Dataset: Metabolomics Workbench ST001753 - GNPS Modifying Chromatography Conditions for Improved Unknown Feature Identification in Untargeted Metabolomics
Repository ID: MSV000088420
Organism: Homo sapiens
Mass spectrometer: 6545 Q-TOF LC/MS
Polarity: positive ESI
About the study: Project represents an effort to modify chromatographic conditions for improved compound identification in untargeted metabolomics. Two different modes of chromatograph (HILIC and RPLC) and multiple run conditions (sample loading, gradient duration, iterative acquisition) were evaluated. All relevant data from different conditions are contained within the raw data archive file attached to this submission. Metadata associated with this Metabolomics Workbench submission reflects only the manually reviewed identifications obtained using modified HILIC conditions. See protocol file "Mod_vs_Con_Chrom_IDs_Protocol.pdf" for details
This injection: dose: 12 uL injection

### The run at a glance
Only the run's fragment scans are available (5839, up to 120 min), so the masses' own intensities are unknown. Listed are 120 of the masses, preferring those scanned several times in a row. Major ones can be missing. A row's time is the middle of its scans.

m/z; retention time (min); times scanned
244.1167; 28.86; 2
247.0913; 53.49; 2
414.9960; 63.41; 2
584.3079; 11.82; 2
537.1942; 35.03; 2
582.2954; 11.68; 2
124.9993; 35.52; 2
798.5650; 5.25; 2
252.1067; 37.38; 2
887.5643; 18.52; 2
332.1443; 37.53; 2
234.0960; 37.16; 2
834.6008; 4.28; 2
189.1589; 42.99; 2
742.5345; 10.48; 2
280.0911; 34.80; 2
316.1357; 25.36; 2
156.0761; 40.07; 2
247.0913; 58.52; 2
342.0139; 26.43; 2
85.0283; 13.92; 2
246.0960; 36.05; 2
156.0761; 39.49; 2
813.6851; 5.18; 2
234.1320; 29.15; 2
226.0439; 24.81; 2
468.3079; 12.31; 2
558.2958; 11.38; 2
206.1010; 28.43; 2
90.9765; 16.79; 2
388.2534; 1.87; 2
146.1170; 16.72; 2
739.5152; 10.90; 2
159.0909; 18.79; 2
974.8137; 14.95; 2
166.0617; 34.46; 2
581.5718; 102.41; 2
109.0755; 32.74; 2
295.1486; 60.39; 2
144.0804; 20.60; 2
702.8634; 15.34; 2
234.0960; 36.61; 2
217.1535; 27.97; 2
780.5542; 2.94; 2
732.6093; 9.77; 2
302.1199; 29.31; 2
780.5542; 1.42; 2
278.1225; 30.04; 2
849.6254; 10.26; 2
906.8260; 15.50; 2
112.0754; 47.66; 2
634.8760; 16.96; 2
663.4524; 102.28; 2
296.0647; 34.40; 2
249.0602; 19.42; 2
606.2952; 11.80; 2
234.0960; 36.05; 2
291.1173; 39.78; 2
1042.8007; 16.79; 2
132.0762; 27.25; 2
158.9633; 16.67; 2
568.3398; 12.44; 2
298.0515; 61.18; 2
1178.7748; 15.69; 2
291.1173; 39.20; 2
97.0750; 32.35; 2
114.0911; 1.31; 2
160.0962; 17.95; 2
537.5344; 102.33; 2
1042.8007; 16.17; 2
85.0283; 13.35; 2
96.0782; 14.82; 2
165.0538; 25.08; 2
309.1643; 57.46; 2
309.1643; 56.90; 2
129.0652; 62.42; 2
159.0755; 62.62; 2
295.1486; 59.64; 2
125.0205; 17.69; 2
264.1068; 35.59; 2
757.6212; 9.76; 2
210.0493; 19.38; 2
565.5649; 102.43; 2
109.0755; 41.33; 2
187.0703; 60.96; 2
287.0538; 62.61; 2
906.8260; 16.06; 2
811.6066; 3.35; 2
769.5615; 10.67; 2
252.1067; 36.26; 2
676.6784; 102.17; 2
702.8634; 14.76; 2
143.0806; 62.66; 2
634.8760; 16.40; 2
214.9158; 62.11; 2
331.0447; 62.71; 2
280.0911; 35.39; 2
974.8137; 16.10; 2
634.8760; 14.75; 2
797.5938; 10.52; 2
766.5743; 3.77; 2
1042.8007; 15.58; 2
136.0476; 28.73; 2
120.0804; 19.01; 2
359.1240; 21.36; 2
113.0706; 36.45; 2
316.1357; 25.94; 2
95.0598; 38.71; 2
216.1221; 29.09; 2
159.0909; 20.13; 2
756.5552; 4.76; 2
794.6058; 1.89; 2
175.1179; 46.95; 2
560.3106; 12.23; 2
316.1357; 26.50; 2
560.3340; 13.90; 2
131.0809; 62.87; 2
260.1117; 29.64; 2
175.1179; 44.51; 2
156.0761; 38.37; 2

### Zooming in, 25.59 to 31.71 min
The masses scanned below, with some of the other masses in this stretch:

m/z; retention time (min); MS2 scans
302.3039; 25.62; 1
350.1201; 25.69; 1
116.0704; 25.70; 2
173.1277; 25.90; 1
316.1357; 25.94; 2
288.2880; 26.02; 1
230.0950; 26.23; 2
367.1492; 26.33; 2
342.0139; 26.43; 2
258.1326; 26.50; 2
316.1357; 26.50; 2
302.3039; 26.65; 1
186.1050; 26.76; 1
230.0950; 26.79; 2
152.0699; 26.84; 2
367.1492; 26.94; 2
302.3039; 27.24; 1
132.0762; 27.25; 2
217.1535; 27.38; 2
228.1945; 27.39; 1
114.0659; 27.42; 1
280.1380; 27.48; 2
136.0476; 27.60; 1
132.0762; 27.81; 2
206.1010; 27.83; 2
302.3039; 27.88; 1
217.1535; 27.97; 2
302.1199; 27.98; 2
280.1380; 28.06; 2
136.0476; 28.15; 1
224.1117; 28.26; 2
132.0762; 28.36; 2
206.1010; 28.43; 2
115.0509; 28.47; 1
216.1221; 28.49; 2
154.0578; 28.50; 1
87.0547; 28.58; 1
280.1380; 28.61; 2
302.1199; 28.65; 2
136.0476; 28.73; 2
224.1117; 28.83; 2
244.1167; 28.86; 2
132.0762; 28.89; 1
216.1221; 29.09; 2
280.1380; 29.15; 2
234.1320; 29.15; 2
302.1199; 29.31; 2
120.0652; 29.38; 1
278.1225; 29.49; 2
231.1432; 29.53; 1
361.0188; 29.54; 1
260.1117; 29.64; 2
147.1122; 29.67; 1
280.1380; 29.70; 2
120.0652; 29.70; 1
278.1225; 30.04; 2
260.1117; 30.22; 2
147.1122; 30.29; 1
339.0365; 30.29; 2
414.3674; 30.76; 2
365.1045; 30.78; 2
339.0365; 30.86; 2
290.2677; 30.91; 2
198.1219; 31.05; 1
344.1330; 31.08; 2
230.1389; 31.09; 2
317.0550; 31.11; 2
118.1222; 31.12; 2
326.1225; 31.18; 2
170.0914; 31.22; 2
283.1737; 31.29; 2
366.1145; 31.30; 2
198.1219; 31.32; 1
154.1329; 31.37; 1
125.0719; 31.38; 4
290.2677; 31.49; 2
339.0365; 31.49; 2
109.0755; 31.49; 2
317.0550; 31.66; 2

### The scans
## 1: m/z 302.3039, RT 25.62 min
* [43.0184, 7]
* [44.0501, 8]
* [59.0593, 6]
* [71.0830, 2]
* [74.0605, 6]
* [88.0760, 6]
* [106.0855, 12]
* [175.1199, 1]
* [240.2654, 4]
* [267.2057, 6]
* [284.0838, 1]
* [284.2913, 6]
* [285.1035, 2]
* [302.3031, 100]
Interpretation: The ion is C18H40NO2+.
Annotated peaks: 302.3031 C18H40NO2+ (precursor) | 106.0855 C4H12NO2+ | 88.0760 C4H10NO+ | 74.0605 C3H8NO+ | 44.0501 C2H6N+ | 43.0184 C2H3O+

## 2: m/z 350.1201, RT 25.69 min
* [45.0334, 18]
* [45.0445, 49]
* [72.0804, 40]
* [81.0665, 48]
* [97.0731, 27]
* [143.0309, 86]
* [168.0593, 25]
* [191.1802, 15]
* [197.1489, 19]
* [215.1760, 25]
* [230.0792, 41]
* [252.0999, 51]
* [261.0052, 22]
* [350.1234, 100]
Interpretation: Tentatively O=CC(NC(Cc1ccccc1)C(=O)O)C(O)C(O)C(O)CO or a related isomer (C15H21NO7, [M+Na]+). This scan alone may not settle the call.
Possible structures for C15H21NO7 [M+Na]+ (probability): O=CC(NC(Cc1ccccc1)C(=O)O)C(O)C(O)C(O)CO, p=0.17 | something else, p=0.83
Annotated peaks: 350.1234 C15H21NNaO7+ (precursor) | 143.0309 C4H8NaO4+ | 72.0804 C4H10N+ | 45.0334 C2H5O+

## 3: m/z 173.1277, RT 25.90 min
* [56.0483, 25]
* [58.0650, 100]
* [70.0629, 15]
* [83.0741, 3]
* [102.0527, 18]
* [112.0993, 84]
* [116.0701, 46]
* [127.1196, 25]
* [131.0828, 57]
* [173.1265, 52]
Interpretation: Low-mass fragments fit 116.0701 C5H10NO2+, 58.0650 C3H8N+, 56.0483 C3H6N+.

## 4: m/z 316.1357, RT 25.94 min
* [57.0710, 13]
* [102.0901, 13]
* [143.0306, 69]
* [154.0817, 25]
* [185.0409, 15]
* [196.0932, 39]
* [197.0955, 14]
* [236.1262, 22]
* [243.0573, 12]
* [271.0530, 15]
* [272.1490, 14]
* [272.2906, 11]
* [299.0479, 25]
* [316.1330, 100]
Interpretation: Not annotated.

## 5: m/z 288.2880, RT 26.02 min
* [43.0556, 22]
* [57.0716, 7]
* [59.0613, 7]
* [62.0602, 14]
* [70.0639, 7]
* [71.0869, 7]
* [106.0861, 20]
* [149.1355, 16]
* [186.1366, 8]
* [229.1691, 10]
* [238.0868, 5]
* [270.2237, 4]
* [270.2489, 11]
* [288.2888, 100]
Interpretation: The ion is C17H38NO2+.

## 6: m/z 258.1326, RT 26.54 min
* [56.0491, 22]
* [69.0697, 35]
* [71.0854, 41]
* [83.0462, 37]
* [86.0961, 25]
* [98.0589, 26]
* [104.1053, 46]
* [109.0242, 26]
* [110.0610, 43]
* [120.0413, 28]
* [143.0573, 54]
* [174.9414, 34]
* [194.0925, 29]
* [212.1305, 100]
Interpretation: Tentative composition C12H20NO5+. This scan alone may not settle the call.
Annotated peaks: 194.0925 C11H14O3+• | 110.0610 C6H8NO+ | 98.0589 C5H8NO+ | 86.0961 C5H12N+ | 71.0854 C5H11+ | 69.0697 C5H9+ | 56.0491 C3H6N+

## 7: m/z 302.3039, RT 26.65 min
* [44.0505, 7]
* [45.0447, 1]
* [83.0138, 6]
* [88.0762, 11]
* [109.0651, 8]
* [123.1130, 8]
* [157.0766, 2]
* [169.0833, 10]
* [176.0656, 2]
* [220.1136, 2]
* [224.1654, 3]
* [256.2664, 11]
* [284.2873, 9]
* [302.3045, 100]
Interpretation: Tentative composition C18H40NO2+.

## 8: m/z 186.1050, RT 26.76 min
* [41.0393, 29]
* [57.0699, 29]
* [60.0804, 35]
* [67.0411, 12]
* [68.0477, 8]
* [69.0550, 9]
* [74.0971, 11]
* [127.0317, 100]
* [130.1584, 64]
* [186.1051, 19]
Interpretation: Tentative composition C8H16N3S+. May be an in-source fragment.
Annotated peaks: 186.1051 C8H16N3S+ (precursor) | 127.0317 C5H7N2S+ (C3H9N lost) | 74.0971 C4H12N+ | 60.0804 C3H10N+ | 57.0699 C4H9+ | 41.0393 C3H5+

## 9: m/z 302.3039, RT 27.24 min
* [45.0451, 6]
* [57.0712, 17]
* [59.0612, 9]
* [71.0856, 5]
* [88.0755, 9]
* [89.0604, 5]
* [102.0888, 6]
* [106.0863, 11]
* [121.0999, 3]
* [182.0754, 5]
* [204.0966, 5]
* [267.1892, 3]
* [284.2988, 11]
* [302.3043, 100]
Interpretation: The ion is C18H40NO2+.

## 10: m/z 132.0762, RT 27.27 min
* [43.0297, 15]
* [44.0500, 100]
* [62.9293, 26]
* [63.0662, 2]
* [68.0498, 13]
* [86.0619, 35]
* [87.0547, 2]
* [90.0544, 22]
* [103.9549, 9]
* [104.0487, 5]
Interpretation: [M+H]+ of C4H9N3O2, probably Creatine, CN(CC(=O)O)C(=N)N. Class: Carboxylic acids and derivatives.
Possible structures for C4H9N3O2 [M+H]+ (probability): Creatine, CN(CC(=O)O)C(=N)N, p=0.89 | something else, p=0.11
Annotated peaks: 90.0544 C3H8NO2+ (CH2N2 lost) | 44.0500 C2H6N+ (C2H4N2O2 lost)

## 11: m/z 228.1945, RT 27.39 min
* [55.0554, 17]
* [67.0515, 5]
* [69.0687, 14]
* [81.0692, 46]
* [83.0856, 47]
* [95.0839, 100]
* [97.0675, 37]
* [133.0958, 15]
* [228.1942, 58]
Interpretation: Tentative composition C13H26NO2+. This scan alone may not settle the call.

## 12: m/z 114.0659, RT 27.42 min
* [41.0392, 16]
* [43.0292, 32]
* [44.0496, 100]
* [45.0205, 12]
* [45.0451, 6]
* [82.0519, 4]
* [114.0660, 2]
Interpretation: Tentatively Creatinine, CN1CC(=O)NC1=N or a related isomer (C4H7N3O, [M+H]+).
Possible structures for C4H7N3O [M+H]+ (probability): Creatinine, CN1CC(=O)NC1=N, p=0.48 | something else, p=0.52
Annotated peaks: 114.0660 C4H8N3O+ (precursor) | 44.0496 C2H6N+ (C2H2N2O lost) | 41.0392 C3H5+ (CH3N3O lost)

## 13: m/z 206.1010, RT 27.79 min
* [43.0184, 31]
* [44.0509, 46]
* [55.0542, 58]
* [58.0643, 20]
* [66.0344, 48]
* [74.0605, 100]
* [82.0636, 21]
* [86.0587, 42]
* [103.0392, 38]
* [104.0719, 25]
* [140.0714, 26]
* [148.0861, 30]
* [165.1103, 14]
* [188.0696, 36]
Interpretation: The ion is C8H16NO5+. This scan alone may not settle the call.
Annotated peaks: 140.0714 C7H10NO2+ | 103.0392 C4H7O3+ | 74.0605 C3H8NO+ | 66.0344 C4H4N+ | 58.0643 C3H8N+ | 55.0542 C4H7+ | 43.0184 C2H3O+

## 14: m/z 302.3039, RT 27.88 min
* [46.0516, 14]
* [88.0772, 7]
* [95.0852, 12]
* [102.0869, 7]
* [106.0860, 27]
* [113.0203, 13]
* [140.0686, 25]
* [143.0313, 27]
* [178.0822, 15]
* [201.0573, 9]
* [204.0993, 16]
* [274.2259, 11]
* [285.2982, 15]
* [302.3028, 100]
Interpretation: Likely formula C18H39NO2 ([M+H]+, ion C18H40NO2+).

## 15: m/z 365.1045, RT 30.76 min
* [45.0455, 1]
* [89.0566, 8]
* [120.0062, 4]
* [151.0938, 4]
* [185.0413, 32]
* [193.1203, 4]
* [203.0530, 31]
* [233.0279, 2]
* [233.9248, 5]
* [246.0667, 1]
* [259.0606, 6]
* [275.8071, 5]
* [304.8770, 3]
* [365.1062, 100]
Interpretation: Likely formula C12H22O11 ([M+Na]+, ion C12H22NaO11+).
Annotated peaks: 365.1062 C12H22NaO11+ (precursor) | 233.0279 C6H10NaO8+ | 203.0530 C6H12NaO6+ | 185.0413 C6H10NaO5+

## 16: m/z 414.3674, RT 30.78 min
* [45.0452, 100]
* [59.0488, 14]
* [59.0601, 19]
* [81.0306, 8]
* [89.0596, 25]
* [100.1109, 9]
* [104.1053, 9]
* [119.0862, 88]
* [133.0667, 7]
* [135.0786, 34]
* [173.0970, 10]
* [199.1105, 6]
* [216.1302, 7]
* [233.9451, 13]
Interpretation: Ranked ion formulas (unconfirmed): C23H48N3O3+, score 0.43. Low-mass fragments fit 119.0862 C9H11+, 100.1109 C6H14N+, 89.0596 C4H9O2+, 59.0601 C2H7N2+, 59.0488 C3H7O+. Possible markers: 89.0596 (polyethylene glycol unit).

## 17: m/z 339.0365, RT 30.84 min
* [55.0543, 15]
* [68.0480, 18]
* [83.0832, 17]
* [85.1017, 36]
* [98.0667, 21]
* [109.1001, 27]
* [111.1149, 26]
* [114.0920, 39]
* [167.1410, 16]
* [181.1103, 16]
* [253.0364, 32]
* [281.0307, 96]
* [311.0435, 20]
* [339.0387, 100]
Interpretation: Neutral losses: CO to 311.0435, C3H2O3 to 253.0364. Low-mass fragments fit 114.0920 C6H12NO+, 85.1017 C6H13+, 55.0543 C4H7+.

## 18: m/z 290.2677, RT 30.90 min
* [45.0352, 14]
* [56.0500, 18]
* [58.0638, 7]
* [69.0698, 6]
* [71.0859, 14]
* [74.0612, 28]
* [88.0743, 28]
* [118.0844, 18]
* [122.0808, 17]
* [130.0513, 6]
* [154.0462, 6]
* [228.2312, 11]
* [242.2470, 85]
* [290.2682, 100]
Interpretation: Tentatively N,N-bis(2-hydroxyethyl)dodecan-1-amine oxide, CCCCCCCCCCCC[N+]([O-])(CCO)CCO or a related isomer (C16H35NO3, [M+H]+). This scan alone may not settle the call.
Annotated peaks: 290.2682 C16H36NO3+ (precursor) | 242.2470 C15H32NO+ (CH4O2 lost) | 228.2312 C14H30NO+ (C2H6O2 lost) | 122.0808 C4H12NO3+ | 71.0859 C5H11+ | 69.0698 C5H9+ | 56.0500 C3H6N+

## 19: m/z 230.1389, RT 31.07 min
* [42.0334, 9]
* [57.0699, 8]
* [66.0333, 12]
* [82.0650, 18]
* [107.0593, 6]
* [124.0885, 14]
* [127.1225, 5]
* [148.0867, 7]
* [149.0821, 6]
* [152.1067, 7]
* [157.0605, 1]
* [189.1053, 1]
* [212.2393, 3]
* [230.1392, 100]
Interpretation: Tentative composition C12H16N5+.
Annotated peaks: 230.1392 C12H16N5+ (precursor) | 149.0821 C7H9N4+ (C5H7N lost) | 148.0867 C8H10N3+ (C4H6N2 lost) | 107.0593 C6H7N2+ | 82.0650 C5H8N+ | 66.0333 C4H4N+ | 57.0699 C4H9+ | 42.0334 C2H4N+

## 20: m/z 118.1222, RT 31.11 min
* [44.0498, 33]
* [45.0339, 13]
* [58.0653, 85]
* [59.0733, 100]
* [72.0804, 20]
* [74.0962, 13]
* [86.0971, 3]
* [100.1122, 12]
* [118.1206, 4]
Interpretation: [M+H]+ of C6H15NO, probably N,N-Diethylethanolamine, CCN(CC)CCO.
Possible structures for C6H15NO [M+H]+ (probability): N,N-Diethylethanolamine, CCN(CC)CCO, p=0.80 | something else, p=0.20
Annotated peaks: 100.1122 C6H14N+ (H2O lost) | 74.0962 C4H12N+ (C2H4O lost) | 72.0804 C4H10N+ (C2H6O lost) | 58.0653 C3H8N+ (C3H8O lost) | 45.0339 C2H5O+ (C4H11N lost) | 44.0498 C2H6N+ (C4H10O lost)

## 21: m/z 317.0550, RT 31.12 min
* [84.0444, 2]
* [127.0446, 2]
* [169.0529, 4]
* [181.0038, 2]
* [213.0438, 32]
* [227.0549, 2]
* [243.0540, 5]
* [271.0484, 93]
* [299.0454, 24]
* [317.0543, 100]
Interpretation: Ranked ion formulas (unconfirmed): C10H13N4O6S+, score 0.13. Neutral losses: H2O to 299.0454.

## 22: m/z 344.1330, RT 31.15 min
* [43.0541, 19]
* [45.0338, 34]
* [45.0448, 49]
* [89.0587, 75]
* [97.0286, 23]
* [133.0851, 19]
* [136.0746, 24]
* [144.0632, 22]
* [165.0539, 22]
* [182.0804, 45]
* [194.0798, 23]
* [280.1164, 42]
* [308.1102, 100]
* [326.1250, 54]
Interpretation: Tentatively N-Fructosyl tyrosine, O=C(O)C(Cc1ccc(O)cc1)NCC1(O)OC(CO)C(O)C1O or a related isomer (C15H21NO8, [M+H]+). This scan alone may not settle the call.
Possible structures for C15H21NO8 [M+H]+ (probability): N-Fructosyl tyrosine, O=C(O)C(Cc1ccc(O)cc1)NCC1(O)OC(CO)C(O)C1O, p=0.18 | N-(1-deoxy-fructopyranos-1-yl)-tyrosine betaine, O=C(O)C(Cc1ccc(O)cc1)NCC1(O)OCC(O)C(O)C1O, p=0.07 | O=C(O)C(Cc1ccc(O)cc1)NCC(=O)C(O)C(O)C(O)CO, p=0.04 | something else, p=0.71
Annotated peaks: 326.1250 C15H20NO7+ (H2O lost) | 308.1102 C15H18NO6+ (2 H2O lost) | 280.1164 C14H18NO5+ (CH2O2 + H2O lost) | 194.0798 C10H12NO3+ | 182.0804 C9H12NO3+ | 165.0539 C9H9O3+ | 136.0746 C8H10NO+ | 133.0851 C6H13O3+ | 97.0286 C5H5O2+ | 89.0587 C4H9O2+ | 45.0338 C2H5O+ | 43.0541 C3H7+

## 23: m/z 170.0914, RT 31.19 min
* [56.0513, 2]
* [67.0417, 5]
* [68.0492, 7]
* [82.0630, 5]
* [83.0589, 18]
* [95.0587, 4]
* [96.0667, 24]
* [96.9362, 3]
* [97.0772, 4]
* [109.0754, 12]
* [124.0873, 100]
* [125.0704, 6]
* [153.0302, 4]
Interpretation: [M+H]+ of C7H11N3O2, probably 1-Methyl-L-histidine, Cn1cnc(CC(N)C(=O)O)c1.
Possible structures for C7H11N3O2 [M+H]+ (probability): 1-Methyl-L-histidine, Cn1cnc(CC(N)C(=O)O)c1, p=0.88 | something else, p=0.12
Annotated peaks: 125.0704 C6H9N2O+ (CH3NO lost) | 124.0873 C6H10N3+ (CH2O2 lost) | 109.0754 C6H9N2+ (CH3NO2 lost) | 68.0492 C4H6N+

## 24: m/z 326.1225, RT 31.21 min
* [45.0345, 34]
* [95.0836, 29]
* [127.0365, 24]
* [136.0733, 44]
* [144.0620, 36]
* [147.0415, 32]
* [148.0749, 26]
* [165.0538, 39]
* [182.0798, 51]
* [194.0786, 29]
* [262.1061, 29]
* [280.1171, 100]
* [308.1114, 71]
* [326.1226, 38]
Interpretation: Tentatively N-Fructosyl tyrosine, O=C(O)C(Cc1ccc(O)cc1)NCC1(O)OC(CO)C(O)C1O or a related isomer (C15H21NO8, [M+H-H2O]+).
Possible structures for C15H21NO8 [M+H-H2O]+ (probability): N-Fructosyl tyrosine, O=C(O)C(Cc1ccc(O)cc1)NCC1(O)OC(CO)C(O)C1O, p=0.23 | N-(1-deoxy-fructopyranos-1-yl)-tyrosine betaine, O=C(O)C(Cc1ccc(O)cc1)NCC1(O)OCC(O)C(O)C1O, p=0.12 | O=C(O)C(Cc1ccc(O)cc1)NCC(=O)C(O)C(O)C(O)CO, p=0.08 | O=C(O)C(Cc1ccc(O)cc1)NC1(CO)OC(CO)C(O)C1O, p=0.07 | something else, p=0.50
Annotated peaks: 326.1226 C15H20NO7+ (precursor) | 308.1114 C15H18NO6+ (H2O lost) | 280.1171 C14H18NO5+ (CH2O2 lost) | 262.1061 C14H16NO4+ (CH2O2 + H2O lost) | 182.0798 C9H12NO3+ | 165.0538 C9H9O3+ | 148.0749 C9H10NO+ | 45.0345 C2H5O+

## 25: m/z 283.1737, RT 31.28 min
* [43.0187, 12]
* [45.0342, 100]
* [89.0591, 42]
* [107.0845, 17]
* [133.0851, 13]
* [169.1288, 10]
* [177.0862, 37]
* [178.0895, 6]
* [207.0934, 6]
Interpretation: [M+H]+ of C12H26O7; best candidate, uncertain: Hexaethylene glycol, OCCOCCOCCOCCOCCOCCO. Class: Organooxygen compounds.
Possible structures for C12H26O7 [M+H]+ (probability): Hexaethylene glycol, OCCOCCOCCOCCOCCOCCO, p=0.68 | something else, p=0.32
Annotated peaks: 133.0851 C6H13O3+ | 107.0845 C8H11+ | 89.0591 C4H9O2+ | 45.0342 C2H5O+ | 43.0187 C2H3O+

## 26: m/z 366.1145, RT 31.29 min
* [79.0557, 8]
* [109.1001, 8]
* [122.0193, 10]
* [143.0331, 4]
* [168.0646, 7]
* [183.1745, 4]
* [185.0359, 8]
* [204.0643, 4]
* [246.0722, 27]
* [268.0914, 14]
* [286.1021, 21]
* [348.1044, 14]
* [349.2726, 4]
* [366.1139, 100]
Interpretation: Likely formula C15H21NO8 ([M+Na]+, ion C15H21NNaO8+). This scan alone may not settle the call.
Possible structures for C15H21NO8 [M+Na]+ (probability): O=CC(NC(Cc1ccc(O)cc1)C(=O)O)C(O)C(O)C(O)CO (in silico), p=0.17 | NC(Cc1ccc(O)cc1)C(=O)OC(C=O)C(O)C(O)C(O)CO, p=0.03 | something else, p=0.80
Annotated peaks: 366.1139 C15H21NNaO8+ (precursor) | 348.1044 C15H19NNaO7+ (H2O lost) | 246.0722 C11H13NNaO4+ | 168.0646 C8H10NO3+ | 143.0331 C6H7O4+ | 109.1001 C8H13+

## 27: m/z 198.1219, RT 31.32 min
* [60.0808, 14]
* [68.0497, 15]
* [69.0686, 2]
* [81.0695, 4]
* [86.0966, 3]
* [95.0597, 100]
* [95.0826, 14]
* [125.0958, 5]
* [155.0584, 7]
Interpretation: [M+H]+ of C9H15N3O2, probably Hercynine, C[N+](C)(C)C(Cc1cnc[nH]1)C(=O)[O-]. Class: Carboxylic acids and derivatives.
Possible structures for C9H15N3O2 [M+H]+ (probability): Hercynine, C[N+](C)(C)C(Cc1cnc[nH]1)C(=O)[O-], p=0.78 | something else, p=0.22
Annotated peaks: 125.0958 C8H13O+ (CH3N3O lost) | 95.0597 C5H7N2+ | 81.0695 C6H9+ | 68.0497 C4H6N+ | 60.0808 C3H10N+ protonated trimethylamine

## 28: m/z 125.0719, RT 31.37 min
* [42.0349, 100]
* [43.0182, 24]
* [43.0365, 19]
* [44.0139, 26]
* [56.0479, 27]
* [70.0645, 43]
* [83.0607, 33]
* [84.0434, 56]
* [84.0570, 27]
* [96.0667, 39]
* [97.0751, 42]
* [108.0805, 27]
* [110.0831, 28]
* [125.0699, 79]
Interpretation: Neutral losses: C2H2O to 83.0607. Low-mass fragments fit 83.0607 C4H7N2+, 70.0645 C4H8N+, 43.0182 C2H3O+, 42.0349 C2H4N+. Possible markers: 70.0645 (proline immonium).

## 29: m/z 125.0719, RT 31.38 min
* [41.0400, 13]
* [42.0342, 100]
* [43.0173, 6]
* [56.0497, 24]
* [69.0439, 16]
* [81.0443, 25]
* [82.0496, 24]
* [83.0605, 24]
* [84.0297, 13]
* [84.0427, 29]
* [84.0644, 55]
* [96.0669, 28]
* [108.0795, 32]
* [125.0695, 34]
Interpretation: Neutral losses: C2H2O to 83.0605. Low-mass fragments fit 83.0605 C4H7N2+, 81.0443 C4H5N2+, 69.0439 C3H5N2+, 56.0497 C3H6N+, 43.0173 C2H3O+, 42.0342 C2H4N+.

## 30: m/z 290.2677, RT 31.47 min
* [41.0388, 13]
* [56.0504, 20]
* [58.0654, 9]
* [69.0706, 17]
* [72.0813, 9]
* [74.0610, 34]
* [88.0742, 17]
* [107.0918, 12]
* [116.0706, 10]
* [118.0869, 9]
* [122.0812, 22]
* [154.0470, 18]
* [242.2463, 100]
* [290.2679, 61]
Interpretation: Likely formula C16H35NO3 ([M+H]+, ion C16H36NO3+).
Possible structures for C16H35NO3 [M+H]+ (probability): N,N-bis(2-hydroxyethyl)dodecan-1-amine oxide, CCCCCCCCCCCC[N+]([O-])(CCO)CCO, p=0.38 | something else, p=0.62
Annotated peaks: 290.2679 C16H36NO3+ (precursor) | 242.2463 C15H32NO+ (CH4O2 lost) | 122.0812 C4H12NO3+ | 118.0869 C5H12NO2+ | 116.0706 C5H10NO2+ | 74.0610 C3H8NO+ | 72.0813 C4H10N+ | 69.0706 C5H9+ | 58.0654 C3H8N+ | 56.0504 C3H6N+ | 41.0388 C3H5+

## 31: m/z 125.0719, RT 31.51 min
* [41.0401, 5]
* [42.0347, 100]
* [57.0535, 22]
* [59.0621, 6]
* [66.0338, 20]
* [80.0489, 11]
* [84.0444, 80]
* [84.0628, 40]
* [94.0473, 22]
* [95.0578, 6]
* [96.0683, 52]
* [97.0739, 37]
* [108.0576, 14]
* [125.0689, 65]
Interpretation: Low-mass fragments fit 84.0444 C4H6NO+, 80.0489 C5H6N+, 66.0338 C4H4N+, 42.0347 C2H4N+. Possible markers: 84.0444 (glutamate or glutamine fragment).

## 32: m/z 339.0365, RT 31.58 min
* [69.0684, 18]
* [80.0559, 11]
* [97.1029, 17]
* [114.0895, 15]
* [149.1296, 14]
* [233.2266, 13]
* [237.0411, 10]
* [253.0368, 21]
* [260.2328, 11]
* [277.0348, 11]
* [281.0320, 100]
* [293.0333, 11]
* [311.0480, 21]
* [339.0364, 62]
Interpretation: Ranked ion formulas (unconfirmed): C14H12ClN2O6+, score 0.12. Neutral losses: CH2O2 to 293.0333, C3H2O3 to 253.0368.

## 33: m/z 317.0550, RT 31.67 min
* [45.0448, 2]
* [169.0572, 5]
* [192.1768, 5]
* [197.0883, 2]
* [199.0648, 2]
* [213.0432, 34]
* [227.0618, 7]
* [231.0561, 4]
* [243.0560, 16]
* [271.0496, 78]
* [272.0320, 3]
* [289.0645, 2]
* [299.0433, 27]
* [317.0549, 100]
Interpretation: Ranked ion formulas (unconfirmed): C10H13N4O6S+, score 0.17. Neutral losses: CH2O2 to 271.0496, C2H2O3 to 243.0560.

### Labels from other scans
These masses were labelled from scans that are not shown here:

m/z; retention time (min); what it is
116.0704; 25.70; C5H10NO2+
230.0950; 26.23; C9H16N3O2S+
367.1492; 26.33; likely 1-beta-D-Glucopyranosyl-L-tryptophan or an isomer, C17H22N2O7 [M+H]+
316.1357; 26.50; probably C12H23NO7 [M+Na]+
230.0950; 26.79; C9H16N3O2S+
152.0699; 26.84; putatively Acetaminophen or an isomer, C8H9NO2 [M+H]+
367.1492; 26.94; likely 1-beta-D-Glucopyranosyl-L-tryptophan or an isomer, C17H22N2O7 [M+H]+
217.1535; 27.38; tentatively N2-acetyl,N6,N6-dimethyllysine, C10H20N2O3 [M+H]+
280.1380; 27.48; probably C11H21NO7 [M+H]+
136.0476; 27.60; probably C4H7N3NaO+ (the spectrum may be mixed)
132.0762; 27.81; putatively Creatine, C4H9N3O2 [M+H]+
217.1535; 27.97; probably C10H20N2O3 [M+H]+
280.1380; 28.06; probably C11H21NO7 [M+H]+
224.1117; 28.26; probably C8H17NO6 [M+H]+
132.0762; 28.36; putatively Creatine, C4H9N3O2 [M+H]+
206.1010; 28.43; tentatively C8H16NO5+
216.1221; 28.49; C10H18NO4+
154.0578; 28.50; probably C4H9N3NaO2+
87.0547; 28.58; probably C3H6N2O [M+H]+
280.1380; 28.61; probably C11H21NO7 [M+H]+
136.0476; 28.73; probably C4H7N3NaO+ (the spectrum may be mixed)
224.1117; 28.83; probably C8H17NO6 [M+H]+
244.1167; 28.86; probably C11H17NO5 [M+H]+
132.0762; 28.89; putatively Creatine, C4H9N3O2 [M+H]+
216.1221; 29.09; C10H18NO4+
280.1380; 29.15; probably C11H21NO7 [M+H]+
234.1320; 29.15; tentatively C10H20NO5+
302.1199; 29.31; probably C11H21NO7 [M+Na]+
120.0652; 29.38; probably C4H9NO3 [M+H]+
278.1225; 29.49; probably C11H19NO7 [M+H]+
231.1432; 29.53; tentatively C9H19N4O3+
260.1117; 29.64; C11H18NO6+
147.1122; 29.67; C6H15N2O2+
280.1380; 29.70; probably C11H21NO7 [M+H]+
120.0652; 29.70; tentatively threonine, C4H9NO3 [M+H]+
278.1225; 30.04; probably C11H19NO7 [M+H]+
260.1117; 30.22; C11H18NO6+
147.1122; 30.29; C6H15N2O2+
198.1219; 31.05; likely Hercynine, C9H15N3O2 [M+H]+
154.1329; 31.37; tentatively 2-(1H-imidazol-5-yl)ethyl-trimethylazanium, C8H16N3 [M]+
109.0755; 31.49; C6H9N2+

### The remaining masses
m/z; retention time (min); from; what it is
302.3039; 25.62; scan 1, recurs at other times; C18H40NO2+ (perhaps background, or a peak's tail)
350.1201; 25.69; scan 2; tentatively O=CC(NC(Cc1ccccc1)C(=O)O)C(O)C(O)C(O)CO or an isomer, C15H21NO7 [M+Na]+
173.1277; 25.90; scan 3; unknown
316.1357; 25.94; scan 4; unknown
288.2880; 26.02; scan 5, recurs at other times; probably C17H38NO2+ (perhaps background, or a peak's tail)
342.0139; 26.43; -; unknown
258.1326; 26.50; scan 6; tentatively C12H20NO5+
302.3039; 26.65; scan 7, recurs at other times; tentatively C18H40NO2+ (perhaps background, or a peak's tail)
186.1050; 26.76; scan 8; tentatively C8H16N3S+
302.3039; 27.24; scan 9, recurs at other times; probably C18H40NO2+ (perhaps background, or a peak's tail)
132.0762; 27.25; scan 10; likely Creatine, C4H9N3O2 [M+H]+
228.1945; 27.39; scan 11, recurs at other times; tentatively C13H26NO2+ (perhaps background, or a peak's tail)
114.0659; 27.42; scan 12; tentatively Creatinine or an isomer, C4H7N3O [M+H]+
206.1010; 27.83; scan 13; probably C8H16NO5+
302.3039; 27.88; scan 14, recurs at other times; probably C18H39NO2 [M+H]+ (perhaps background, or a peak's tail)
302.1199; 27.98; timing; probably [M+Na]+ of the molecule that gives 280.1380 (C11H21NO7)
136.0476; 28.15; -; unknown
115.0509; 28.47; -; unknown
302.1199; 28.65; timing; probably [M+Na]+ of the molecule that gives 280.1380 (C11H21NO7)
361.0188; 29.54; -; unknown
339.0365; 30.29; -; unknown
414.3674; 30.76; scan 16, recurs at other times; unknown (perhaps background, or a peak's tail)
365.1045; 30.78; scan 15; probably C12H22O11 [M+Na]+
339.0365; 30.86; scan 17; unknown
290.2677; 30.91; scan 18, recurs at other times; tentatively N,N-bis(2-hydroxyethyl)dodecan-1-amine oxide or an isomer, C16H35NO3 [M+H]+, usually a lab contaminant (perhaps background, or a peak's tail)
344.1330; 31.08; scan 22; tentatively N-Fructosyl tyrosine or an isomer, C15H21NO8 [M+H]+
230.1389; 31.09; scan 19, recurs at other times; tentatively C12H16N5+ (perhaps background, or a peak's tail)
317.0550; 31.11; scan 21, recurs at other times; unknown (perhaps background, or a peak's tail)
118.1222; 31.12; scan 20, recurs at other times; likely N,N-Diethylethanolamine, C6H15NO [M+H]+, usually a lab contaminant (perhaps background, or a peak's tail)
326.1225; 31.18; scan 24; tentatively N-Fructosyl tyrosine or an isomer, C15H21NO8 [M+H-H2O]+
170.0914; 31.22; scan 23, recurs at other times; likely 1-Methyl-L-histidine, C7H11N3O2 [M+H]+ (perhaps background, or a peak's tail)
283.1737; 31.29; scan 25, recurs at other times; tentatively Hexaethylene glycol, C12H26O7 [M+H]+, usually a lab contaminant (perhaps background, or a peak's tail)
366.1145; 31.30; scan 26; probably C15H21NO8 [M+Na]+
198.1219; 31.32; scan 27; likely Hercynine, C9H15N3O2 [M+H]+
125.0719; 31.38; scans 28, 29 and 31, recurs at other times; unknown (perhaps background, or a peak's tail)
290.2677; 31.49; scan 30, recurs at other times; probably C16H35NO3 [M+H]+ (perhaps background, or a peak's tail)
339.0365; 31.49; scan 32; unknown
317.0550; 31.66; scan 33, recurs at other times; unknown (perhaps background, or a peak's tail)

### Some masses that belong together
- At 28.06 min, 2 masses probably come from one molecule, C11H21NO7: 280.1380 [M+H]+ and 302.1199 [M+Na]+.
- At 28.61 min, 2 masses probably come from one molecule, C11H21NO7: 280.1380 [M+H]+ and 302.1199 [M+Na]+.